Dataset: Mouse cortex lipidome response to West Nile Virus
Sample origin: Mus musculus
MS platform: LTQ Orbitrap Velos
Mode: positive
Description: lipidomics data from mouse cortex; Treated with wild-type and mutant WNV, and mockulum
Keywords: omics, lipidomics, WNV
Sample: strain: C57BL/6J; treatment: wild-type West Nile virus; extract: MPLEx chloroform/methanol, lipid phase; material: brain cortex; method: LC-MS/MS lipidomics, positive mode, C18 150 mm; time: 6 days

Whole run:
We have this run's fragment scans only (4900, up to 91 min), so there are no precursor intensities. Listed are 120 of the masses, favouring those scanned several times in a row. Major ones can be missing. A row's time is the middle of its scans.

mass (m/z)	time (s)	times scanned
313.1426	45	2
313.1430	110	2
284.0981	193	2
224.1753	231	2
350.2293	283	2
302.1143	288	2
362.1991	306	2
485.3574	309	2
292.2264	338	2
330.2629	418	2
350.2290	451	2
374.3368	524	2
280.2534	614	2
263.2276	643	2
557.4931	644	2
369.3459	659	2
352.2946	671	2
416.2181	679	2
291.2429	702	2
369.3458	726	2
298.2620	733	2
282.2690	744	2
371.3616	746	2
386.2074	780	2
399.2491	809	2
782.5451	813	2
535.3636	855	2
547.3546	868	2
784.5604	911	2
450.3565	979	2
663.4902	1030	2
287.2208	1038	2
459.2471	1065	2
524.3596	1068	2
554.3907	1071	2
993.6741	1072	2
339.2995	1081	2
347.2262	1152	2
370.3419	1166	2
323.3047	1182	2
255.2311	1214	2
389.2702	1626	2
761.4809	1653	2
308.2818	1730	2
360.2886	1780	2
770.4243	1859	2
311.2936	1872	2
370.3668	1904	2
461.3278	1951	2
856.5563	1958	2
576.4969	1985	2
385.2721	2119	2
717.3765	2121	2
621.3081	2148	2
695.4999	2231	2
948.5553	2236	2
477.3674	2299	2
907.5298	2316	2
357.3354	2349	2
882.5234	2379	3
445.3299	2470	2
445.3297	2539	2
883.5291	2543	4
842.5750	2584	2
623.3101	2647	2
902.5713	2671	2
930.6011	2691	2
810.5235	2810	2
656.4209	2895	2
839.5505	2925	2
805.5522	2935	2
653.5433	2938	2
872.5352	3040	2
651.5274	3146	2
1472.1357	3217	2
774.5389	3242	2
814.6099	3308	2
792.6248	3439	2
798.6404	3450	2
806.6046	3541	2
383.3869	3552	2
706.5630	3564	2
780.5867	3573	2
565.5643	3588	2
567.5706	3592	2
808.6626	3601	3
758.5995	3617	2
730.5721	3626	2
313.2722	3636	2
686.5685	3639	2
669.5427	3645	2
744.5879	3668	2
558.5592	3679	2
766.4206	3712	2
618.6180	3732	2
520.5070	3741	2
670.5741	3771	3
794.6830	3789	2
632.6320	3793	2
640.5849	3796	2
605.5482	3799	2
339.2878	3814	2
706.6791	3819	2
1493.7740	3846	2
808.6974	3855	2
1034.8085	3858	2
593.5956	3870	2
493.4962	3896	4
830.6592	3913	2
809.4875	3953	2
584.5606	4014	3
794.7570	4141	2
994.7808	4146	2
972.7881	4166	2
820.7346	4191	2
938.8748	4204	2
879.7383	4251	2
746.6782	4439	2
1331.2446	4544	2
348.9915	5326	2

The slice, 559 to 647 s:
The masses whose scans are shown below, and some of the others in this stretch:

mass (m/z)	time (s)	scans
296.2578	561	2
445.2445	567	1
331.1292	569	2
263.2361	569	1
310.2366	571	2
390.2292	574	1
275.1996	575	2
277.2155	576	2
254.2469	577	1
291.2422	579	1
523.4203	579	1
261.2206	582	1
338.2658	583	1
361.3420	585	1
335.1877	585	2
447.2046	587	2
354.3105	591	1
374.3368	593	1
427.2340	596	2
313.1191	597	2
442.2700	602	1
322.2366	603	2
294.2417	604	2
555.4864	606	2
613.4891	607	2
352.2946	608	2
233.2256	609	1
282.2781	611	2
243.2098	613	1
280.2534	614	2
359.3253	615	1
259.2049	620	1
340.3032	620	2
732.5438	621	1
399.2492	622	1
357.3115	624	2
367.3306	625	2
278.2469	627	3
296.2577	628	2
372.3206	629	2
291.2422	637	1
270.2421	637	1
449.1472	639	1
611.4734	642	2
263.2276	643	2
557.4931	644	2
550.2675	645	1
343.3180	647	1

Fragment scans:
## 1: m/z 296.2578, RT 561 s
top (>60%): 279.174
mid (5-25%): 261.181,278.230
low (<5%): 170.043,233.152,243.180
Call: The ion is C18H34NO2+. A better scan would help confirm this. Much of the strong signal is not assigned to this ion.

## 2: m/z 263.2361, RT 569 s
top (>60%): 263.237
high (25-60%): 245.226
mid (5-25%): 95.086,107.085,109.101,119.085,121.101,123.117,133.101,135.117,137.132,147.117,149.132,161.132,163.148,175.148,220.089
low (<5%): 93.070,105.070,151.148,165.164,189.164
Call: The ion is C18H31O+. Class: Fatty Acyls.
Assigned peaks: 93.070: C7H9+ (C11H22O lost); 95.086: C7H11+ (C11H20O lost); 105.070: C8H9+ (C10H22O lost); 107.085: C8H11+ (C10H20O lost); 109.101: C8H13+ (C10H18O lost); 119.085: C9H11+ (C9H20O lost); 121.101: C9H13+ (C9H18O lost); 123.117: C9H15+ (C9H16O lost); 133.101: C10H13+ (C8H18O lost); 135.117: C10H15+ (C8H16O lost); 137.132: C10H17+ (C8H14O lost); 147.117: C11H15+ (C7H16O lost); 149.132: C11H17+ (C7H14O lost); 151.148: C11H19+ (C7H12O lost); 161.132: C12H17+ (C6H14O lost); 163.148: C12H19+ (C6H12O lost); 165.164: C12H21+ (C6H10O lost); 175.148: C13H19+ (C5H12O lost); 189.164: C14H21+ (C4H10O lost); 245.226: C18H29+ (H2O lost); 263.237: C18H31O+ precursor

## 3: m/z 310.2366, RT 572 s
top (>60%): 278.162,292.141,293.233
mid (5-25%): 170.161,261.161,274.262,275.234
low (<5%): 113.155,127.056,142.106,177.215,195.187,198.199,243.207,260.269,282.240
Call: The ion is C18H32NO3+. A better scan would help confirm this. Much of the strong signal is not assigned to this ion.

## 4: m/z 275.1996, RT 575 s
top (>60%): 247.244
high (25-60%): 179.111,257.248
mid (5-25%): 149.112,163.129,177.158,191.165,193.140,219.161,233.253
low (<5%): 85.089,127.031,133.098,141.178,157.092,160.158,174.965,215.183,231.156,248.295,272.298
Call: The ion is C18H27O2+. A better scan would help confirm this. Much of the strong signal is not assigned to this ion.

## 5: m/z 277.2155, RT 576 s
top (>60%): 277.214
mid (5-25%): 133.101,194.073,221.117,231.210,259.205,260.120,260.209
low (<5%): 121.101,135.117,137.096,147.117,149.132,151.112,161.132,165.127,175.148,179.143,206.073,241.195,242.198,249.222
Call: Tentative composition C18H29O2+.
Assigned peaks: 121.101: C9H13+ (C9H16O2 lost); 133.101: C10H13+ (C8H16O2 lost); 135.117: C10H15+ (C8H14O2 lost); 137.096: C9H13O+ (C9H16O lost); 147.117: C11H15+ (C7H14O2 lost); 149.132: C11H17+ (C7H12O2 lost); 151.112: C10H15O+ (C8H14O lost); 161.132: C12H17+ (C6H12O2 lost); 165.127: C11H17O+ (C7H12O lost); 175.148: C13H19+ (C5H10O2 lost); 179.143: C12H19O+ (C6H10O lost); 231.210: C17H27+ (CH2O2 lost); 241.195: C18H25+ (2 H2O lost); 249.222: C17H29O+ (CO lost); 259.205: C18H27O+ (H2O lost); 277.214: C18H29O2+ precursor

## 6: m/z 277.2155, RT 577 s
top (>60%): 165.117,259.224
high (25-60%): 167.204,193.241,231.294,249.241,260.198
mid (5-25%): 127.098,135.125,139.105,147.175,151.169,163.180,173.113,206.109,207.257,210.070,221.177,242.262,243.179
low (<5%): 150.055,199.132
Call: Tentative composition C18H29O2+. A better scan would help confirm this. Much of the strong signal is not assigned to this ion.

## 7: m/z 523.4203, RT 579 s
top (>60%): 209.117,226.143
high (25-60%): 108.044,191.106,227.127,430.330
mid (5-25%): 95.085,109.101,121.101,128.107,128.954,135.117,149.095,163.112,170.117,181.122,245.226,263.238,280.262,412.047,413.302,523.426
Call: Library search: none. No confident formula. Low-mass fragments fit 170.117 C9H16NO2+, 163.112 C11H15O+, 135.117 C10H15+, 128.107 C7H14NO+, 121.101 C9H13+, 109.101 C8H13+, 108.044 C6H6NO+, 95.085 C7H11+.

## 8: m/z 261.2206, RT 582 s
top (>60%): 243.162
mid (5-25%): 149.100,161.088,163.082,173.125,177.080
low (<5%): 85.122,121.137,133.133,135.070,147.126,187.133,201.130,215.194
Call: The ion is C18H29O+. A better scan would help confirm this. Much of the strong signal is not assigned to this ion.

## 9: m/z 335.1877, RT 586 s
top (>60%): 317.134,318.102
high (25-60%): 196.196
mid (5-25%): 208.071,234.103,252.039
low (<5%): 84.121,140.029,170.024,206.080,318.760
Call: The ion is C19H28ClN2O+. A better scan would help confirm this. Much of the strong signal is not assigned to this ion.

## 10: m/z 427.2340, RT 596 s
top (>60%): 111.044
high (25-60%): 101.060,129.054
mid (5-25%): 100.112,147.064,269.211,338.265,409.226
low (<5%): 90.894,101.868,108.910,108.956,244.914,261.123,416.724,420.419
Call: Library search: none. Formula candidates: C21H36N2O5P+, score 0.14. Low-mass fragments fit 129.054 C6H9O3+, 111.044 C6H7O2+, 101.060 C5H9O2+, 100.112 C6H14N+.

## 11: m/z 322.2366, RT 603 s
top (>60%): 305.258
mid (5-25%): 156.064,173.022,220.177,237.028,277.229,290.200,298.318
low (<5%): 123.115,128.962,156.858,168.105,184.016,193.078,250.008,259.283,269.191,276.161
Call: The ion is C19H32NO3+. A better scan would help confirm this. Much of the strong signal is not assigned to this ion.

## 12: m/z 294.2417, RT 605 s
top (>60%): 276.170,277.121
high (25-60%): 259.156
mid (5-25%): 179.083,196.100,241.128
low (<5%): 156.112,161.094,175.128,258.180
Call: The ion is C18H32NO2+. A better scan would help confirm this. Much of the strong signal is not assigned to this ion.

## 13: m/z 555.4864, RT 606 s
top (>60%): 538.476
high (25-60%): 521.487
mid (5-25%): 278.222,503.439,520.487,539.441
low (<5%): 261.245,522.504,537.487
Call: Tentative composition C36H63N2O2+. A better scan would help confirm this. Much of the strong signal is not assigned to this ion.

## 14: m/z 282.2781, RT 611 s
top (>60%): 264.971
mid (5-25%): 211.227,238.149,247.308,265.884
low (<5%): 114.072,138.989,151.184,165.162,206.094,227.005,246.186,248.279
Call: Tentative composition C18H36NO+. Much of the strong signal is not assigned to this ion.

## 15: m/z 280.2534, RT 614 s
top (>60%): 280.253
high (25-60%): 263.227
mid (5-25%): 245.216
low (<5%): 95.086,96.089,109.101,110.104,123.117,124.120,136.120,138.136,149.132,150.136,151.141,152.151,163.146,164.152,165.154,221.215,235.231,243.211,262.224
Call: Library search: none. No confident formula. Mass differences fit NH3 to 263.227.

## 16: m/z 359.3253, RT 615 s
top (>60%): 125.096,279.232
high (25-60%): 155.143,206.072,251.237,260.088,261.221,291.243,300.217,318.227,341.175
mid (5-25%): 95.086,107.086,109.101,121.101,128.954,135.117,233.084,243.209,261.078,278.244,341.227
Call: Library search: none. No confident formula. Low-mass fragments fit 155.143 C10H19O+, 135.117 C10H15+, 125.096 C8H13O+, 121.101 C9H13+, 109.101 C8H13+, 107.086 C8H11+, 95.086 C7H11+.

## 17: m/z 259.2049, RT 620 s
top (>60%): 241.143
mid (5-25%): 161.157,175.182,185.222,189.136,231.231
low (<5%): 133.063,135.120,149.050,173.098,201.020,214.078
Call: Tentative composition C18H27O+. This ion alone may not settle the call. Much of the strong signal is not assigned to this ion.

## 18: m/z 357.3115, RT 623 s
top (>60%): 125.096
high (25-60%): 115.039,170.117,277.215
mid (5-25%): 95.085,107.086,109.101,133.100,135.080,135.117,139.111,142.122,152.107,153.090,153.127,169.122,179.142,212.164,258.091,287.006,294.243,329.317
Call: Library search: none. No confident formula. Low-mass fragments fit 170.117 C9H16NO2+, 169.122 C10H17O2+, 153.127 C10H17O+, 152.107 C9H14NO+, 135.117 C10H15+, 125.096 C8H13O+, 115.039 C5H7O3+, 109.101 C8H13+, 107.086 C8H11+, 95.085 C7H11+.

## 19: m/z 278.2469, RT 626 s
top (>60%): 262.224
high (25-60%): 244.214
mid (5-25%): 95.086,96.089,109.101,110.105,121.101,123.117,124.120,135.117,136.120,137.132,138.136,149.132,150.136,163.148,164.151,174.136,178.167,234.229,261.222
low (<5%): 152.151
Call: The ion is C18H32NO+. A better scan would help confirm this. Much of the strong signal is not assigned to this ion.

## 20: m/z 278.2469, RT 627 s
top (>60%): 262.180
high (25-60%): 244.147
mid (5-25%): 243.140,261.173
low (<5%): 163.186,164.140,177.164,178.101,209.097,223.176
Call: The ion is C18H32NO+. A better scan would help confirm this. Much of the strong signal is not assigned to this ion.

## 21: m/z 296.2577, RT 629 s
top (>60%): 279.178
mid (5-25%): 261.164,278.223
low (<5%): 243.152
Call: The ion is C18H34NO2+. A better scan would help confirm this. Much of the strong signal is not assigned to this ion.

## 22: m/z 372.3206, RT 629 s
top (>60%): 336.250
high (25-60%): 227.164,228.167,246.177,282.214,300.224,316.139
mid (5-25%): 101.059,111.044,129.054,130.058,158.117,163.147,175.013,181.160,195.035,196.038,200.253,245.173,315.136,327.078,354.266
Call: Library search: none. No confident formula. Low-mass fragments fit 163.147 C12H19+, 158.117 C8H16NO2+, 111.044 C6H7O2+.

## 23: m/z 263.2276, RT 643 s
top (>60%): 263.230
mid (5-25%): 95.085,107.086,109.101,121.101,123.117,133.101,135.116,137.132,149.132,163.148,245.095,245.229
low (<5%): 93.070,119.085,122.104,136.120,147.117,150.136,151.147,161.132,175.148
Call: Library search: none. No confident formula.

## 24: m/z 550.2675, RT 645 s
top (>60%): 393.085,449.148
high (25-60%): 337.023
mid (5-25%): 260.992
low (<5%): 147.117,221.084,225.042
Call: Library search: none. No confident formula.

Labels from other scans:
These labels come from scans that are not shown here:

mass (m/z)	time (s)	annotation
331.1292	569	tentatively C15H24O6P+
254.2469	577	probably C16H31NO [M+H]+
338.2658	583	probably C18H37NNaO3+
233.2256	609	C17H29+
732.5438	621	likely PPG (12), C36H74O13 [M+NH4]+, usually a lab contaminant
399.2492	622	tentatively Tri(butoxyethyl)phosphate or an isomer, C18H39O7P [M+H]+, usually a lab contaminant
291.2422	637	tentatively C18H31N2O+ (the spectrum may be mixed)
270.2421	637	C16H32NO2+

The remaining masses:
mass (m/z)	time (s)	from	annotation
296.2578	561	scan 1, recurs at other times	probably C18H34NO2+ (the spectrum may be mixed) (perhaps background, or a peak's tail)
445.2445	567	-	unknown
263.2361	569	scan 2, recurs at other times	C18H31O+ (perhaps background, or a peak's tail)
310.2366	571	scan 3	probably C18H32NO3+ (the spectrum may be mixed)
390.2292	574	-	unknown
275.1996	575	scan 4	probably C18H27O2+ (the spectrum may be mixed)
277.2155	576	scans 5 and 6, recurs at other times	tentatively C18H29O2+ (perhaps background, or a peak's tail)
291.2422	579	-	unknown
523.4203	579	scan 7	unknown
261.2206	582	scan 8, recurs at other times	probably C18H29O+ (the spectrum may be mixed) (perhaps background, or a peak's tail)
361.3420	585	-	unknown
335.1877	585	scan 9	probably C19H28ClN2O+ (the spectrum may be mixed)
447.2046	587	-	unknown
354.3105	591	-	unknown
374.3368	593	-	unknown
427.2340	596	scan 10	unknown
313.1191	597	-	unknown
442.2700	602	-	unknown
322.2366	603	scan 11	probably C19H32NO3+ (the spectrum may be mixed)
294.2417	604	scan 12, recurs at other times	probably C18H32NO2+ (the spectrum may be mixed) (perhaps background, or a peak's tail)
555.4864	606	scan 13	tentatively C36H63N2O2+ (the spectrum may be mixed)
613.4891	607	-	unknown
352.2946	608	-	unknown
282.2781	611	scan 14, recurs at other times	tentatively C18H36NO+ (the spectrum may be mixed) (perhaps background, or a peak's tail)
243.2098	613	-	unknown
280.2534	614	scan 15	unknown
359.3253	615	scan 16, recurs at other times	unknown (perhaps background, or a peak's tail)
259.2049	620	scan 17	tentatively C18H27O+ (the spectrum may be mixed)
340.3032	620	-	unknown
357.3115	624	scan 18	unknown
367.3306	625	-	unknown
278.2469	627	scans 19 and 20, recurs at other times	probably C18H32NO+ (the spectrum may be mixed) (perhaps background, or a peak's tail)
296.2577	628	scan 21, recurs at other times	probably C18H34NO2+ (the spectrum may be mixed) (perhaps background, or a peak's tail)
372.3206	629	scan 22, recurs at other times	unknown (perhaps background, or a peak's tail)
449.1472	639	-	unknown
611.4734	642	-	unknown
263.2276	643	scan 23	unknown
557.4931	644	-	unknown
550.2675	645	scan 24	unknown
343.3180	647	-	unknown